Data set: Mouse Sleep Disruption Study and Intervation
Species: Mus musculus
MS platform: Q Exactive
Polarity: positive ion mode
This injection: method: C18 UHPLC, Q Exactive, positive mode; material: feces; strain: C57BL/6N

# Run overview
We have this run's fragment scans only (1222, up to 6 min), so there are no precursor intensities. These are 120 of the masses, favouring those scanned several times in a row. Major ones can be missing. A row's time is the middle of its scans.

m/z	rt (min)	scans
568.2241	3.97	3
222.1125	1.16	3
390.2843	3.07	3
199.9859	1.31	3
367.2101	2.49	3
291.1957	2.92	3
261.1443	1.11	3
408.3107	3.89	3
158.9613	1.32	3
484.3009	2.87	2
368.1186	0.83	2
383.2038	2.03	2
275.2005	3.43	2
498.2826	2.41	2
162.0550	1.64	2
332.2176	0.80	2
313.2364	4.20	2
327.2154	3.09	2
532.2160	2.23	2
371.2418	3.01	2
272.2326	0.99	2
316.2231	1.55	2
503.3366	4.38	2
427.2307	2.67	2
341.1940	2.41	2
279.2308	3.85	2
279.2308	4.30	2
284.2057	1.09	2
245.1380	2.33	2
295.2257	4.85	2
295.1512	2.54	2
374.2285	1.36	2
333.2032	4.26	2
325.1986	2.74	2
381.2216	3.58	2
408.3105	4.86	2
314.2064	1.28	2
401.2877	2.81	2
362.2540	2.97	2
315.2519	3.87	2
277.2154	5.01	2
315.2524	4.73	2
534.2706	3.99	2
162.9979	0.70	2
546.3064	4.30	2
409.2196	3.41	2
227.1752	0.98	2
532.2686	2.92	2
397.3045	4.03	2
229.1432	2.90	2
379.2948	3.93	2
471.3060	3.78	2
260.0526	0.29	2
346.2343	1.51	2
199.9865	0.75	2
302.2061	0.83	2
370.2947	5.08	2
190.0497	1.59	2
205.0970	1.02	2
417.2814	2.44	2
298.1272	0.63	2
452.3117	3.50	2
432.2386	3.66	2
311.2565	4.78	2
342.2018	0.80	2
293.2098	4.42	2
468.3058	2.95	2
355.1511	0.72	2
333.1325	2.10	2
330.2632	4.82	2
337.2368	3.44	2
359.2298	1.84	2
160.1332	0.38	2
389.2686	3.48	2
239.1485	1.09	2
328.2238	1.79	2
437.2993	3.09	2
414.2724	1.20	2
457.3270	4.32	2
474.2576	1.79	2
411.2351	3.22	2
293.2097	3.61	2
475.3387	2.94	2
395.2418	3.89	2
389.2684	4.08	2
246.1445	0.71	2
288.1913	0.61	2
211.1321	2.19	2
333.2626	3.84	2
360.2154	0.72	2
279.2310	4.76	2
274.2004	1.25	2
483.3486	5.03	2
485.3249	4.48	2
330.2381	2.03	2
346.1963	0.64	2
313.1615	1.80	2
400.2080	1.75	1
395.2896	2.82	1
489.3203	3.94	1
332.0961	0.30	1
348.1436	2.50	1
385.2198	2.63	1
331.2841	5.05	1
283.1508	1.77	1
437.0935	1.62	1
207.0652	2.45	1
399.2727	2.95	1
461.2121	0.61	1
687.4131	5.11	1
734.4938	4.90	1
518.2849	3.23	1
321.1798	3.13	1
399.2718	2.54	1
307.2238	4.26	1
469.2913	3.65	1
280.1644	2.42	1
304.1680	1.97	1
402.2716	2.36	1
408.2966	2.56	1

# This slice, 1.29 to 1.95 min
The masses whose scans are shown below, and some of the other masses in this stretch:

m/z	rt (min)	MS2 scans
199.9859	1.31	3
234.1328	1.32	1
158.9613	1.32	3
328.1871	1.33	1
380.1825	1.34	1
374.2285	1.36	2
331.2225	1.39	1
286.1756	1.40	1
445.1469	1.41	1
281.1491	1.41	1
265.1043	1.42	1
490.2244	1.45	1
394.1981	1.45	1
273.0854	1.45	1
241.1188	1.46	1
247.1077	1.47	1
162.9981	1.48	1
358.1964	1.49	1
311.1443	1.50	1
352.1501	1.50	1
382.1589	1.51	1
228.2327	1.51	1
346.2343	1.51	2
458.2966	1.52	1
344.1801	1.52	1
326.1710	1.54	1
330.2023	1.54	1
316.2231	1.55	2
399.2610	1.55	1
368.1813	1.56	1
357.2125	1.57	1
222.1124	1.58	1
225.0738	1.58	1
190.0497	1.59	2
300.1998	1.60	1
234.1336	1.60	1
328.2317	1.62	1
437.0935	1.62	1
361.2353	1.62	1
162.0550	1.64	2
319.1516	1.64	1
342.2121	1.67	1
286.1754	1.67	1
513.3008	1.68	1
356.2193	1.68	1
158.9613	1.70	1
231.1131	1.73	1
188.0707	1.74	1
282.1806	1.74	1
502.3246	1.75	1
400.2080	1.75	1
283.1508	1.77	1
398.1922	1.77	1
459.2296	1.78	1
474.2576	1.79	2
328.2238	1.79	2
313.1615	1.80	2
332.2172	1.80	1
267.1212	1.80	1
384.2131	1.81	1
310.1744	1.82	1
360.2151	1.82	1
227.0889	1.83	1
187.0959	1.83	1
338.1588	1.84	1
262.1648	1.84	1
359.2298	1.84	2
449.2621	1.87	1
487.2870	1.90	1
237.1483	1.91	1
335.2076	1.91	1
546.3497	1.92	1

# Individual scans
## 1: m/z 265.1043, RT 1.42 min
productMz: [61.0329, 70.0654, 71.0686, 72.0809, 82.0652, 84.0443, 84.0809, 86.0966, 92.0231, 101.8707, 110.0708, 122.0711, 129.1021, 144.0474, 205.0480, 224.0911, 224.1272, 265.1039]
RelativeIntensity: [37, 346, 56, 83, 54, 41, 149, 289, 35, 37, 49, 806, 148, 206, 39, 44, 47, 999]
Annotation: Fragments with one fitting formula: 86.0966 C5H12N+, 84.0809 C5H10N+, 84.0443 C4H6NO+, 82.0652 C5H8N+, 72.0809 C4H10N+, 70.0654 C4H8N+. Commonly read as 86.0966 (leucine or isoleucine immonium), 84.0809 (lysine or pipecolate immonium), 70.0654 (proline immonium), though other structures fit.

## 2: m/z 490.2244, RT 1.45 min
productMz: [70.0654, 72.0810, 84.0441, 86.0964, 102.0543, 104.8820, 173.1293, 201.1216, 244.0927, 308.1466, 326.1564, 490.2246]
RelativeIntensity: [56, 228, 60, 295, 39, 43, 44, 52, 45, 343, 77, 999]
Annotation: Ion formula probably C21H33N5NaO7+. This ion alone may not settle the call. Estimated probability 0.68.
Annotated peaks:
m/z 70.0654 C4H8N+
m/z 72.0810 C4H10N+
m/z 84.0441 C4H6NO+
m/z 86.0964 C5H12N+
m/z 102.0543 C4H8NO2+
m/z 201.1216 C7H18N2NaO3+
m/z 490.2246 C21H33N5NaO7+ precursor

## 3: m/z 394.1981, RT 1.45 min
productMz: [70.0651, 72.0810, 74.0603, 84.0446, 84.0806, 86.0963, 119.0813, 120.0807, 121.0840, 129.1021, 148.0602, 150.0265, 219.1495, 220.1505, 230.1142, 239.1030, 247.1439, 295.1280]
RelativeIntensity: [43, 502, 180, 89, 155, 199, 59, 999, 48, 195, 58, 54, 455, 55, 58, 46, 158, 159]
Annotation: Ion C19H28N3O6+, likely [M+H]+ of C19H27N3O6; structure open. This scan alone may not settle the call. Estimated probability 0.84.
Annotated peaks:
m/z 70.0651 C4H8N+
m/z 72.0810 C4H10N+
m/z 74.0603 C3H8NO+
m/z 84.0446 C4H6NO+
m/z 84.0806 C5H10N+
m/z 86.0963 C5H12N+
m/z 119.0813 C4H11N2O2+
m/z 120.0807 C8H10N+
m/z 129.1021 C6H13N2O+
m/z 148.0602 C5H10NO4+
m/z 219.1495 C13H19N2O+
m/z 230.1142 C9H16N3O4+
m/z 239.1030 C11H15N2O4+
m/z 247.1439 C14H19N2O2+
m/z 295.1280 C14H19N2O5+
Chance of each structure for C19H27N3O6 [M+H]+:
Val-Phe-Glu, CC(C)C(N)C(=O)NC(Cc1ccccc1)C(=O)NC(CCC(=O)O)C(=O)O, p=0.44
other, p=0.56

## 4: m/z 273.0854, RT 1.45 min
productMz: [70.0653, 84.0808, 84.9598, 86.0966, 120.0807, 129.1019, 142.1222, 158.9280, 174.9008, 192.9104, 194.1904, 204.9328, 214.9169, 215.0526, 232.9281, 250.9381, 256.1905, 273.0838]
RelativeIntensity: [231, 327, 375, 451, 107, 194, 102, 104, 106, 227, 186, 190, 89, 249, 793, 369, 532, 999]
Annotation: Fragments with one fitting formula: 120.0807 C8H10N+, 86.0966 C5H12N+, 84.0808 C5H10N+, 70.0653 C4H8N+. Commonly read as 86.0966 (leucine or isoleucine immonium), 84.0808 (lysine or pipecolate immonium), 70.0653 (proline immonium), though other structures fit.

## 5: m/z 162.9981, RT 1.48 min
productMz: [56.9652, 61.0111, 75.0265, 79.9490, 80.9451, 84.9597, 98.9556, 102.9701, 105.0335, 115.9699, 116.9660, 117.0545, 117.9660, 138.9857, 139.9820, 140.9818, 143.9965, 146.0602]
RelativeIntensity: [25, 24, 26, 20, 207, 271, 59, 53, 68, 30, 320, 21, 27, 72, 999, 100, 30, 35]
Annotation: Reads as inorganic or metal-containing ion. Estimated probability 0.80.

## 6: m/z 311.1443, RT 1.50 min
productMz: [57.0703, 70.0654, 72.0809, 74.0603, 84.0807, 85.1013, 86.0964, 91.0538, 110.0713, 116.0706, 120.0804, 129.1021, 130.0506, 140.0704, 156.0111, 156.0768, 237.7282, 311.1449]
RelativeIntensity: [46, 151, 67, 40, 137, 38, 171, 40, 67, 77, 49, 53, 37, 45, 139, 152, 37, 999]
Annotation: The ion at 156.0768 would be the monomer if this is a proton-bound dimer. Fragments with one fitting formula: 130.0506 C5H8NO3+, 120.0804 C8H10N+, 116.0706 C5H10NO2+, 91.0538 C7H7+, 86.0964 C5H12N+, 85.1013 C6H13+, 84.0807 C5H10N+, 74.0603 C3H8NO+, 72.0809 C4H10N+, 70.0654 C4H8N+, 57.0703 C4H9+. Commonly read as 120.0804 (phenylalanine immonium), 91.0538 (benzyl or tropylium), 86.0964 (leucine or isoleucine immonium), though other structures fit. Candidate ion formulas, none certain: C11H23N2O8+ 0.21.

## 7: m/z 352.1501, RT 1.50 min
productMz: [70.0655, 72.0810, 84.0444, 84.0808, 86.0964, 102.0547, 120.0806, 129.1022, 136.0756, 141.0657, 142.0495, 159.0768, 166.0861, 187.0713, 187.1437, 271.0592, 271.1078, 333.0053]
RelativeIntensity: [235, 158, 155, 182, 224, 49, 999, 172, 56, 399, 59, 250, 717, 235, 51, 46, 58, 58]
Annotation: [M+H]+ of C16H21N3O6; probably Glu-Gly-Phe, NC(CCC(=O)O)C(=O)NCC(=O)NC(Cc1ccccc1)C(=O)O or a near isomer. Estimated probability 0.73.
Annotated peaks:
m/z 70.0655 C4H8N+
m/z 72.0810 C4H10N+
m/z 84.0444 C4H6NO+
m/z 84.0808 C5H10N+
m/z 86.0964 C5H12N+
m/z 102.0547 C4H8NO2+
m/z 120.0806 C8H10N+
m/z 129.1022 C6H13N2O+
m/z 136.0756 C8H10NO+
m/z 141.0657 C6H9N2O2+
m/z 142.0495 C6H8NO3+
m/z 159.0768 C6H11N2O3+
m/z 166.0861 C9H12NO2+
m/z 187.0713 C7H11N2O4+
m/z 271.1078 C15H15N2O3+

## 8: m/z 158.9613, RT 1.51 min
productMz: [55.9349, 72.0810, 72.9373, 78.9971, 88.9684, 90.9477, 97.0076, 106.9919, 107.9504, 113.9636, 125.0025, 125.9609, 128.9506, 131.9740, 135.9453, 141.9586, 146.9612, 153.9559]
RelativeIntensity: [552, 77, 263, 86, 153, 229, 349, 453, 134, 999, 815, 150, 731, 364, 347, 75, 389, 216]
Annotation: Reads as inorganic or metal-containing ion. Estimated probability 0.80.

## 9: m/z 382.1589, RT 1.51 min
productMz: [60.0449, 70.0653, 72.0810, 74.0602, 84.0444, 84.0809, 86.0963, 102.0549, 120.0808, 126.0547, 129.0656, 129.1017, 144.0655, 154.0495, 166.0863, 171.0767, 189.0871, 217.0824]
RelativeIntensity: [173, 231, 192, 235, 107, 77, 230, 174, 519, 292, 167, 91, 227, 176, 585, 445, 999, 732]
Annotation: Ion C17H24N3O7+, likely [M+H]+ of C17H23N3O7; structure open. Estimated probability 0.97.
Annotated peaks:
m/z 60.0449 C2H6NO+
m/z 70.0653 C4H8N+
m/z 72.0810 C4H10N+
m/z 74.0602 C3H8NO+
m/z 84.0444 C4H6NO+
m/z 84.0809 C5H10N+
m/z 86.0963 C5H12N+
m/z 102.0549 C4H8NO2+
m/z 120.0808 C8H10N+
m/z 126.0547 C6H8NO2+
m/z 129.0656 C5H9N2O2+
m/z 129.1017 C6H13N2O+
m/z 144.0655 C6H10NO3+
m/z 154.0495 C7H8NO3+
m/z 166.0863 C9H12NO2+
m/z 171.0767 C7H11N2O3+
m/z 189.0871 C7H13N2O4+
m/z 217.0824 C8H13N2O5+
Chance of each structure for C17H23N3O7 [M+H]+:
Thr-Asp-Phe, CC(O)C(N)C(=O)NC(CC(=O)O)C(=O)NC(Cc1ccccc1)C(=O)O, p=0.13
Asp-Thr-Phe, CC(O)C(NC(=O)C(N)CC(=O)O)C(=O)NC(Cc1ccccc1)C(=O)O, p=0.05
other, p=0.82

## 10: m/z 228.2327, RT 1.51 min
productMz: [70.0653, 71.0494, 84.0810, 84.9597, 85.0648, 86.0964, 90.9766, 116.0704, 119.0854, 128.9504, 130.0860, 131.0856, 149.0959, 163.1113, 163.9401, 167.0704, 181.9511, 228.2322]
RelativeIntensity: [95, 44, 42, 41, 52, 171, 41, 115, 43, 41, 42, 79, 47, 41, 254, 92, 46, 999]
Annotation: Ion formula probably C14H30NO+. This scan alone may not settle the call.

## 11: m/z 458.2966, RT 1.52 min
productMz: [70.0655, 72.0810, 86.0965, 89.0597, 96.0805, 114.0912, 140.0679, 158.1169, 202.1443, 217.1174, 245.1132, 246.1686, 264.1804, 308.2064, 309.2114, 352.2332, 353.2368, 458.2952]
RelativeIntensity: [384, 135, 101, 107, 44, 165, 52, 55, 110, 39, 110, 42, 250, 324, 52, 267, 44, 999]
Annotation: Ion formula probably C21H40N5O6+. Estimated probability 0.52.
Annotated peaks:
m/z 70.0655 C4H8N+
m/z 72.0810 C4H10N+
m/z 86.0965 C5H12N+
m/z 96.0805 C6H10N+
m/z 114.0912 C6H12NO+
m/z 158.1169 C8H16NO2+
m/z 202.1443 C10H20NO3+
m/z 217.1174 C9H17N2O4+
m/z 245.1132 C10H17N2O5+
m/z 352.2332 C17H30N5O3+
m/z 458.2952 C21H40N5O6+ precursor

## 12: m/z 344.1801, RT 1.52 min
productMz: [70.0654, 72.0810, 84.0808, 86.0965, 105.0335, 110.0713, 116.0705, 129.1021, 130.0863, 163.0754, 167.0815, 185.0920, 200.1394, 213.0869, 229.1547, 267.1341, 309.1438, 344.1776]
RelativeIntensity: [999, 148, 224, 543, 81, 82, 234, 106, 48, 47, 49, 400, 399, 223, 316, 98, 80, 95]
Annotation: Tentatively Asp-Pro-Ile, CCC(C)C(NC(=O)C1CCCN1C(=O)C(N)CC(=O)O)C(=O)O or a related isomer (C15H25N3O6, [M+H]+). Estimated probability 0.52.
Annotated peaks:
m/z 70.0654 C4H8N+
m/z 72.0810 C4H10N+
m/z 84.0808 C5H10N+
m/z 86.0965 C5H12N+
m/z 105.0335 C7H5O+
m/z 110.0713 C5H8N3+
m/z 116.0705 C5H10NO2+
m/z 129.1021 C6H13N2O+
m/z 130.0863 C6H12NO2+
m/z 163.0754 C10H11O2+
m/z 167.0815 C8H11N2O2+
m/z 185.0920 C8H13N2O3+
m/z 200.1394 C9H18N3O2+
m/z 213.0869 C9H13N2O4+
m/z 229.1547 C11H21N2O3+
m/z 267.1341 C13H19N2O4+
m/z 309.1438 C15H21N2O5+
m/z 344.1776 C15H26N3O6+ precursor
Chance of each structure for C15H25N3O6 [M+H]+:
Asp-Pro-Ile, CCC(C)C(NC(=O)C1CCCN1C(=O)C(N)CC(=O)O)C(=O)O, p=0.24
Asp-Pro-Leu, CC(C)CC(NC(=O)C1CCCN1C(=O)C(N)CC(=O)O)C(=O)O, p=0.16
other, p=0.60

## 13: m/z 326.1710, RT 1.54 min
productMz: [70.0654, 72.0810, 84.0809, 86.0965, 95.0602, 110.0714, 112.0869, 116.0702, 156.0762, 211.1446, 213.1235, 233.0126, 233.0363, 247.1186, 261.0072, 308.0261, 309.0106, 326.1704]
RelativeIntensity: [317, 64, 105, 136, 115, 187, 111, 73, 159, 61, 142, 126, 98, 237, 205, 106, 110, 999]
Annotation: Ion C15H24N3O5+, likely [M+H]+ of C15H23N3O5; structure open. This scan alone may not settle the call. Estimated probability 0.77.
Annotated peaks:
m/z 70.0654 C4H8N+
m/z 72.0810 C4H10N+
m/z 84.0809 C5H10N+
m/z 86.0965 C5H12N+
m/z 95.0602 C5H7N2+
m/z 110.0714 C5H8N3+
m/z 112.0869 C5H10N3+
m/z 116.0702 C5H10NO2+
m/z 156.0762 C6H10N3O2+
m/z 211.1446 C11H19N2O2+
m/z 213.1235 C10H17N2O3+
m/z 247.1186 C14H17NO3+•
m/z 326.1704 C15H24N3O5+ precursor

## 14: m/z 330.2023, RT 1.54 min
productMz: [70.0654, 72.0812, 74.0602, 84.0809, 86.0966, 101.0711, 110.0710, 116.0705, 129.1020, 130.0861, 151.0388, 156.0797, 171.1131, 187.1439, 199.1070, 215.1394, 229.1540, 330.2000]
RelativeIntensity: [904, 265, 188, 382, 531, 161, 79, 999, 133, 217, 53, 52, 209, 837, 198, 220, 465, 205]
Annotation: Ion C15H28N3O5+, likely [M+H]+ of C15H27N3O5; structure open. Estimated probability 0.97.
Annotated peaks:
m/z 70.0654 C4H8N+
m/z 72.0812 C4H10N+
m/z 74.0602 C3H8NO+
m/z 84.0809 C5H10N+
m/z 86.0966 C5H12N+
m/z 101.0711 C4H9N2O+
m/z 110.0710 C5H8N3+
m/z 116.0705 C5H10NO2+
m/z 129.1020 C6H13N2O+
m/z 130.0861 C6H12NO2+
m/z 151.0388 C8H7O3+
m/z 156.0797 C11H10N+
m/z 171.1131 C8H15N2O2+
m/z 187.1439 C9H19N2O2+
m/z 199.1070 C9H15N2O3+
m/z 215.1394 C10H19N2O3+
m/z 229.1540 C11H21N2O3+
m/z 330.2000 C15H28N3O5+ precursor
Chance of each structure for C15H27N3O5 [M+H]+:
Thr-Ile-Pro, CCC(C)C(NC(=O)C(N)C(C)O)C(=O)N1CCCC1C(=O)O, p=0.18
Thr-Pro-Ile, CCC(C)C(NC(=O)C1CCCN1C(=O)C(N)C(C)O)C(=O)O, p=0.04
other, p=0.78

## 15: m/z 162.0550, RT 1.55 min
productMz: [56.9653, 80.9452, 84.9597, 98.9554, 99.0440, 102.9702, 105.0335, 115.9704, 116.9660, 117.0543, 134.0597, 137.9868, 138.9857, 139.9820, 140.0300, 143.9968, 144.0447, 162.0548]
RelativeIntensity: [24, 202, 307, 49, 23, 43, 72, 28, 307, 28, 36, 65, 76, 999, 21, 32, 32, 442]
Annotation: Ion formula probably C9H8NO2+. May be an in-source fragment. Much of the strong signal is not assigned to this ion.

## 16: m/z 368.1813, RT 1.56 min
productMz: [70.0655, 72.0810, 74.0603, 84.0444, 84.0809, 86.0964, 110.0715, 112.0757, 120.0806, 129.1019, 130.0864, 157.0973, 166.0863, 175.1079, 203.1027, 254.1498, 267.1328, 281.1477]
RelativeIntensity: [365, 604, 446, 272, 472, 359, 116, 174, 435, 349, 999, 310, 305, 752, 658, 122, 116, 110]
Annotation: Tentatively Thr-Thr-Phe, CC(O)C(N)C(=O)NC(C(=O)NC(Cc1ccccc1)C(=O)O)C(C)O or a related isomer (C17H25N3O6, [M+H]+). Estimated probability 0.67. Likely class: Polypeptides.
Annotated peaks:
m/z 70.0655 C4H8N+
m/z 72.0810 C4H10N+
m/z 74.0603 C3H8NO+
m/z 84.0444 C4H6NO+
m/z 84.0809 C5H10N+
m/z 86.0964 C5H12N+
m/z 110.0715 C5H8N3+
m/z 112.0757 C6H10NO+
m/z 120.0806 C8H10N+
m/z 129.1019 C6H13N2O+
m/z 130.0864 C6H12NO2+
m/z 157.0973 C7H13N2O2+
m/z 166.0863 C9H12NO2+
m/z 175.1079 C7H15N2O3+
m/z 203.1027 C8H15N2O4+
m/z 254.1498 C12H20N3O3+
m/z 267.1328 C13H19N2O4+
m/z 281.1477 C14H21N2O4+

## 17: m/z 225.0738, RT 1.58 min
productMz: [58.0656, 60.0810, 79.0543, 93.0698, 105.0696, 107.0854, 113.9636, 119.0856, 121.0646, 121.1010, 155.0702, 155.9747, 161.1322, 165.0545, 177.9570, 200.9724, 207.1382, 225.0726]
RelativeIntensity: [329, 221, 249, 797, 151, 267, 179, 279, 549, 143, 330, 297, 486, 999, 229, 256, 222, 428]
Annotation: Fragments with one fitting formula: 121.1010 C9H13+, 107.0854 C8H11+, 105.0696 C8H9+, 93.0698 C7H9+, 79.0543 C6H7+, 60.0810 C3H10N+, 58.0656 C3H8N+.

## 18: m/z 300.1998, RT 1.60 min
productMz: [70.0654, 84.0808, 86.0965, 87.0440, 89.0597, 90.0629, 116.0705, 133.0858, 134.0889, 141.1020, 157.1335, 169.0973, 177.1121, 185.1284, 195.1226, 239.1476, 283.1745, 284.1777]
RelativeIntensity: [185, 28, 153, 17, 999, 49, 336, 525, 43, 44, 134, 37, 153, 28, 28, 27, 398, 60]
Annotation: The ion is C12H30NO7+. Estimated probability 1.00.
Annotated peaks:
m/z 89.0597 C4H9O2+
m/z 133.0858 C6H13O3+
m/z 283.1745 C12H27O7+

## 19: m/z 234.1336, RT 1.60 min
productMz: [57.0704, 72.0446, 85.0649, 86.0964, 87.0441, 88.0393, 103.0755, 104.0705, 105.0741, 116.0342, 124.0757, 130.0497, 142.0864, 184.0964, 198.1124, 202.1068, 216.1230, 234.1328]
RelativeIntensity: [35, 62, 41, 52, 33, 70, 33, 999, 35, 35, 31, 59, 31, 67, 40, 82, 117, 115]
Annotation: [M+H]+ of C10H19NO5; best candidate, uncertain: Methyl pantothenate, COC(=O)CCNC(=O)C(O)C(C)(C)CO. Estimated probability 0.65.
Annotated peaks:
m/z 72.0446 C3H6NO+
m/z 85.0649 C5H9O+
m/z 86.0964 C5H12N+
m/z 88.0393 C3H6NO2+
m/z 104.0705 C4H10NO2+
m/z 130.0497 C5H8NO3+
m/z 184.0964 C9H14NO3+
m/z 202.1068 C9H16NO4+
m/z 216.1230 C10H18NO4+
m/z 234.1328 C10H20NO5+ precursor
Chance of each structure for C10H19NO5 [M+H]+:
Methyl pantothenate, COC(=O)CCNC(=O)C(O)C(C)(C)CO, p=0.65
other, p=0.35

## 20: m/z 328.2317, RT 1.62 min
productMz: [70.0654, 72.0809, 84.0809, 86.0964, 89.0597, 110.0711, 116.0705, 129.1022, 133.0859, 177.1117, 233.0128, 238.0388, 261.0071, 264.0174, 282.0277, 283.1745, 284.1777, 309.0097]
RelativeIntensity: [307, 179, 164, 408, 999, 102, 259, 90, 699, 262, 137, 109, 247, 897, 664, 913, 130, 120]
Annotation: Ion formula probably C14H34NO7+. Estimated probability 0.70.
Annotated peaks:
m/z 89.0597 C4H9O2+
m/z 133.0859 C6H13O3+
m/z 177.1117 C8H17O4+
m/z 283.1745 C12H27O7+

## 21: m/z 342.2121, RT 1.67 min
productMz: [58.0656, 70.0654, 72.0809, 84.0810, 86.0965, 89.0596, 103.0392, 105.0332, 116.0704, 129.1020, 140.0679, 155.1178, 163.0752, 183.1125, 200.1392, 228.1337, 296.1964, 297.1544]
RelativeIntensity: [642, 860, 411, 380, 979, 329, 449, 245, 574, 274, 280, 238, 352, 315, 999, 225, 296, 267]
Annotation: Neutral losses: C2H7N to 297.1544. Fragments with one fitting formula: 116.0704 C5H10NO2+, 103.0392 C4H7O3+, 89.0596 C4H9O2+, 86.0965 C5H12N+, 84.0810 C5H10N+, 72.0809 C4H10N+, 70.0654 C4H8N+, 58.0656 C3H8N+. Commonly read as 89.0596 (polyethylene glycol unit), 86.0965 (leucine or isoleucine immonium), 84.0810 (lysine or pipecolate immonium), though other structures fit. Candidate ion formulas, none certain: C14H32NO8+ 0.31.

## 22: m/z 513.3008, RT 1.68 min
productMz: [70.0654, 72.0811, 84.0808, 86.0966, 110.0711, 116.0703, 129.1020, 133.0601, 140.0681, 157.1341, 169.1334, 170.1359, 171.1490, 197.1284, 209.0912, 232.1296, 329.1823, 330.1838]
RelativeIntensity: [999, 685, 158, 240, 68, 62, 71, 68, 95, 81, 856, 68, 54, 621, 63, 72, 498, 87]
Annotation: Ion C23H41N6O7+, likely [M+H]+ of C23H40N6O7; structure open. Estimated probability 0.96.
Annotated peaks:
m/z 70.0654 C4H8N+
m/z 72.0811 C4H10N+
m/z 84.0808 C5H10N+
m/z 86.0966 C5H12N+
m/z 110.0711 C5H8N3+
m/z 116.0703 C5H10NO2+
m/z 129.1020 C6H13N2O+
m/z 133.0601 C4H9N2O3+
m/z 157.1341 C8H17N2O+
m/z 169.1334 C9H17N2O+
m/z 171.1490 C9H19N2O+
m/z 197.1284 C10H17N2O2+
m/z 209.0912 C10H13N2O3+
m/z 232.1296 C9H18N3O4+
m/z 329.1823 C14H25N4O5+
Chance of each structure for C23H40N6O7 [M+H]+:
CCC(C)C(NC(=O)C(C)N)C(=O)N1CCCC1C(=O)NC(C(=O)NC(CC(N)=O)C(=O)O)C(C)C (in silico), p=0.08
CC(C)CC(NC(=O)C(C)N)C(=O)N1CCCC1C(=O)NC(C(=O)NC(CC(N)=O)C(=O)O)C(C)C (in silico), p=0.04
other, p=0.88

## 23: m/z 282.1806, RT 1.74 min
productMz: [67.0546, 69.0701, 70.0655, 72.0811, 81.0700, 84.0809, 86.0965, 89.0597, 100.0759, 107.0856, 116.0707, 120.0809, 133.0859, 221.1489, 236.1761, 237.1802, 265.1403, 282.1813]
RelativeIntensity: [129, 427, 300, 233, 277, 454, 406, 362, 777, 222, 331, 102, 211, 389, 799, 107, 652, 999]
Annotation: Ion C14H24N3O3+, likely [M+H]+ of C14H23N3O3; structure open. Estimated probability 0.71.
Annotated peaks:
m/z 67.0546 C5H7+
m/z 69.0701 C5H9+
m/z 70.0655 C4H8N+
m/z 72.0811 C4H10N+
m/z 81.0700 C6H9+
m/z 84.0809 C5H10N+
m/z 86.0965 C5H12N+
m/z 100.0759 C5H10NO+
m/z 107.0856 C8H11+
m/z 116.0707 C5H10NO2+
m/z 120.0809 C8H10N+
m/z 236.1761 C13H22N3O+
m/z 282.1813 C14H24N3O3+ precursor
Chance of each structure for C14H23N3O3 [M+H]+:
His-C8:0, CCCCCCCC(=O)NC(Cc1ncc[nH]1)C(=O)O, p=0.14
other, p=0.86

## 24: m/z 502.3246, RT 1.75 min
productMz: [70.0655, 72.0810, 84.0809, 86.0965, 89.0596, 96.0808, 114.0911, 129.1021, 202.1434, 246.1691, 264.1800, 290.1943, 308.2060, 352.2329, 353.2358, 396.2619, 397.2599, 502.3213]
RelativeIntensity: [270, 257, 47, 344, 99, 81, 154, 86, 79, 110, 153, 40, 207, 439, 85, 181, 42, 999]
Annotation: Fragments with one fitting formula: 96.0808 C6H10N+, 89.0596 C4H9O2+, 86.0965 C5H12N+, 84.0809 C5H10N+, 72.0810 C4H10N+, 70.0655 C4H8N+. Commonly read as 89.0596 (polyethylene glycol unit), 86.0965 (leucine or isoleucine immonium), 70.0655 (proline immonium), though other structures fit.

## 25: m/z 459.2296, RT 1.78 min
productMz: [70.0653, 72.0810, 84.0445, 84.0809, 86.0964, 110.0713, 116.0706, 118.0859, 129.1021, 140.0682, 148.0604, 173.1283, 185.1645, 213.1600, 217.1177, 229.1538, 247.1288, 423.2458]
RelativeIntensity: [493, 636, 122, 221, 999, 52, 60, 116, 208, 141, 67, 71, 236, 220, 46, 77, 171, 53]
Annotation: Fragments with one fitting formula: 118.0859 C5H12NO2+, 116.0706 C5H10NO2+, 86.0964 C5H12N+, 84.0809 C5H10N+, 84.0445 C4H6NO+, 72.0810 C4H10N+, 70.0653 C4H8N+. Commonly read as 86.0964 (leucine or isoleucine immonium), 84.0809 (lysine or pipecolate immonium), 70.0653 (proline immonium), though other structures fit.

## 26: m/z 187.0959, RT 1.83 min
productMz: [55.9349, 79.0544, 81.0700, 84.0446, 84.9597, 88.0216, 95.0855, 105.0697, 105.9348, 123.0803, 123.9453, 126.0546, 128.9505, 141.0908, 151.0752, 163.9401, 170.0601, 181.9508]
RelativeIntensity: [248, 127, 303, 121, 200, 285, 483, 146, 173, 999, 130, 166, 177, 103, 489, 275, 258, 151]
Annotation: The ion is C9H15O4+. This ion alone may not settle the call. Estimated probability 0.98.
Annotated peaks:
m/z 79.0544 C6H7+
m/z 81.0700 C6H9+
m/z 95.0855 C7H11+
m/z 105.0697 C8H9+
m/z 123.0803 C8H11O+
m/z 141.0908 C8H13O2+
m/z 151.0752 C9H11O2+

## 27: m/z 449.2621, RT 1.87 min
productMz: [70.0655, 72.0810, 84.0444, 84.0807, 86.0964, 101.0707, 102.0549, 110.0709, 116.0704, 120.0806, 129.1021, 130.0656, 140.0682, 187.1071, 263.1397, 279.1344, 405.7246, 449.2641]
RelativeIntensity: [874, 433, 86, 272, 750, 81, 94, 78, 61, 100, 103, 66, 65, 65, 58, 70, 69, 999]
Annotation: Fragments with one fitting formula: 130.0656 C9H8N+, 120.0806 C8H10N+, 116.0704 C5H10NO2+, 102.0549 C4H8NO2+, 101.0707 C4H9N2O+, 86.0964 C5H12N+, 84.0807 C5H10N+, 84.0444 C4H6NO+, 72.0810 C4H10N+, 70.0655 C4H8N+. Commonly read as 86.0964 (leucine or isoleucine immonium), 84.0807 (lysine or pipecolate immonium), 70.0655 (proline immonium), though other structures fit.

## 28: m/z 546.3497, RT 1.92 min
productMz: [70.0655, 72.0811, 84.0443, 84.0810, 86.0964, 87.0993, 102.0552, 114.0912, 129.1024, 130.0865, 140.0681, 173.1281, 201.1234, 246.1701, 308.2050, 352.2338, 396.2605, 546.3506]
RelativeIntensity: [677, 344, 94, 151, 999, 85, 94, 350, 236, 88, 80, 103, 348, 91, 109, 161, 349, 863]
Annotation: Fragments with one fitting formula: 102.0552 C4H8NO2+, 86.0964 C5H12N+, 84.0810 C5H10N+, 84.0443 C4H6NO+, 72.0811 C4H10N+, 70.0655 C4H8N+. Commonly read as 86.0964 (leucine or isoleucine immonium), 84.0810 (lysine or pipecolate immonium), 70.0655 (proline immonium), though other structures fit.

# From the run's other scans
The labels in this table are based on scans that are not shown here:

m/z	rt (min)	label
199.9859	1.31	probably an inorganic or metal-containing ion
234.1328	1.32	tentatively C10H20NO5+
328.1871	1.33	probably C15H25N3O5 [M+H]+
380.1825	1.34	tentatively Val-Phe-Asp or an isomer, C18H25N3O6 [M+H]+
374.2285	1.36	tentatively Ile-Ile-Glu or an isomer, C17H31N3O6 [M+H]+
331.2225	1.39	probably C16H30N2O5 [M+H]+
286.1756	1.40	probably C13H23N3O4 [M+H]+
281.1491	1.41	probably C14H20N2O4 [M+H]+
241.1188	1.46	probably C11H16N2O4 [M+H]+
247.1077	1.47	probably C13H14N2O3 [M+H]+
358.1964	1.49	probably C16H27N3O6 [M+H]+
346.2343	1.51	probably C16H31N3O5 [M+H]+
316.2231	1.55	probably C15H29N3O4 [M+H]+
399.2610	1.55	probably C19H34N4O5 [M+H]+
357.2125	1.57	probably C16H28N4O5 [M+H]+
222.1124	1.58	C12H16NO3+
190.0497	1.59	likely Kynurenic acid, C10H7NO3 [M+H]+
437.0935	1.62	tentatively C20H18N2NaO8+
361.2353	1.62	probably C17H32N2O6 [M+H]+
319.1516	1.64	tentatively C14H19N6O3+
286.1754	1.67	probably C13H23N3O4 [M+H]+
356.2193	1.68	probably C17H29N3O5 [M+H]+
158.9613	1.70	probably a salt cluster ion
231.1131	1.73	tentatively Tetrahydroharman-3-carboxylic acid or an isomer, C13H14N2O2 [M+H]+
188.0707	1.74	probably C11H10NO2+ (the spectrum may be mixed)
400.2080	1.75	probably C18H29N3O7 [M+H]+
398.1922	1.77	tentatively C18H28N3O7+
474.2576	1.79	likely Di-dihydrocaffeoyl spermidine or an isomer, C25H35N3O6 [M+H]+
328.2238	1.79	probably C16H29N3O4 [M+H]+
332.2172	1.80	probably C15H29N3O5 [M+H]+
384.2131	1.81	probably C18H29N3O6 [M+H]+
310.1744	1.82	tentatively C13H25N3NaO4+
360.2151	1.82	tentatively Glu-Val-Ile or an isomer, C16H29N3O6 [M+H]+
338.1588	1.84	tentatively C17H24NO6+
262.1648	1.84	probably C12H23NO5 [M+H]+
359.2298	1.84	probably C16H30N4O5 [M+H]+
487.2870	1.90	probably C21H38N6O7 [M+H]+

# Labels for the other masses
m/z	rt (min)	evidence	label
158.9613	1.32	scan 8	probably an inorganic or metal-containing ion
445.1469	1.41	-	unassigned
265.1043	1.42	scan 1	unassigned
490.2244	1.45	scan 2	tentatively C21H33N5NaO7+
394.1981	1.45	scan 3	probably C19H27N3O6 [M+H]+
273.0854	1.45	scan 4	unassigned
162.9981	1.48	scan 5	probably an inorganic or metal-containing ion
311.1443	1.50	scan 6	unassigned
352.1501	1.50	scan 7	likely Glu-Gly-Phe or an isomer, C16H21N3O6 [M+H]+
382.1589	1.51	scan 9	probably C17H23N3O7 [M+H]+
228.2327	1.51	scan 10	tentatively C14H30NO+
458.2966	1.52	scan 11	tentatively C21H40N5O6+
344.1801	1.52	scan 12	tentatively Asp-Pro-Ile or an isomer, C15H25N3O6 [M+H]+
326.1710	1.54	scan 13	probably C15H23N3O5 [M+H]+
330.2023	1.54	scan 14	probably C15H27N3O5 [M+H]+
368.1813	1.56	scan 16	tentatively Thr-Thr-Phe or an isomer, C17H25N3O6 [M+H]+
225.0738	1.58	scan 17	unassigned
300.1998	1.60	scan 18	C12H30NO7+
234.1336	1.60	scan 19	tentatively Methyl pantothenate, C10H19NO5 [M+H]+
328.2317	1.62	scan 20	tentatively C14H34NO7+
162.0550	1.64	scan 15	tentatively C9H8NO2+ (the spectrum may be mixed)
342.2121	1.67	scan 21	unassigned
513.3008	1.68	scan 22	probably C23H40N6O7 [M+H]+
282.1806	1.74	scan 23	probably C14H23N3O3 [M+H]+
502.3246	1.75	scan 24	unassigned
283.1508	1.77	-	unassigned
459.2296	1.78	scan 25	unassigned
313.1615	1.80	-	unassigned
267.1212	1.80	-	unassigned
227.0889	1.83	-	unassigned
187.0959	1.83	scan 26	probably C9H15O4+
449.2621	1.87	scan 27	unassigned
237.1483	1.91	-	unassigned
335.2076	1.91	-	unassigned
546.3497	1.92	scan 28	unassigned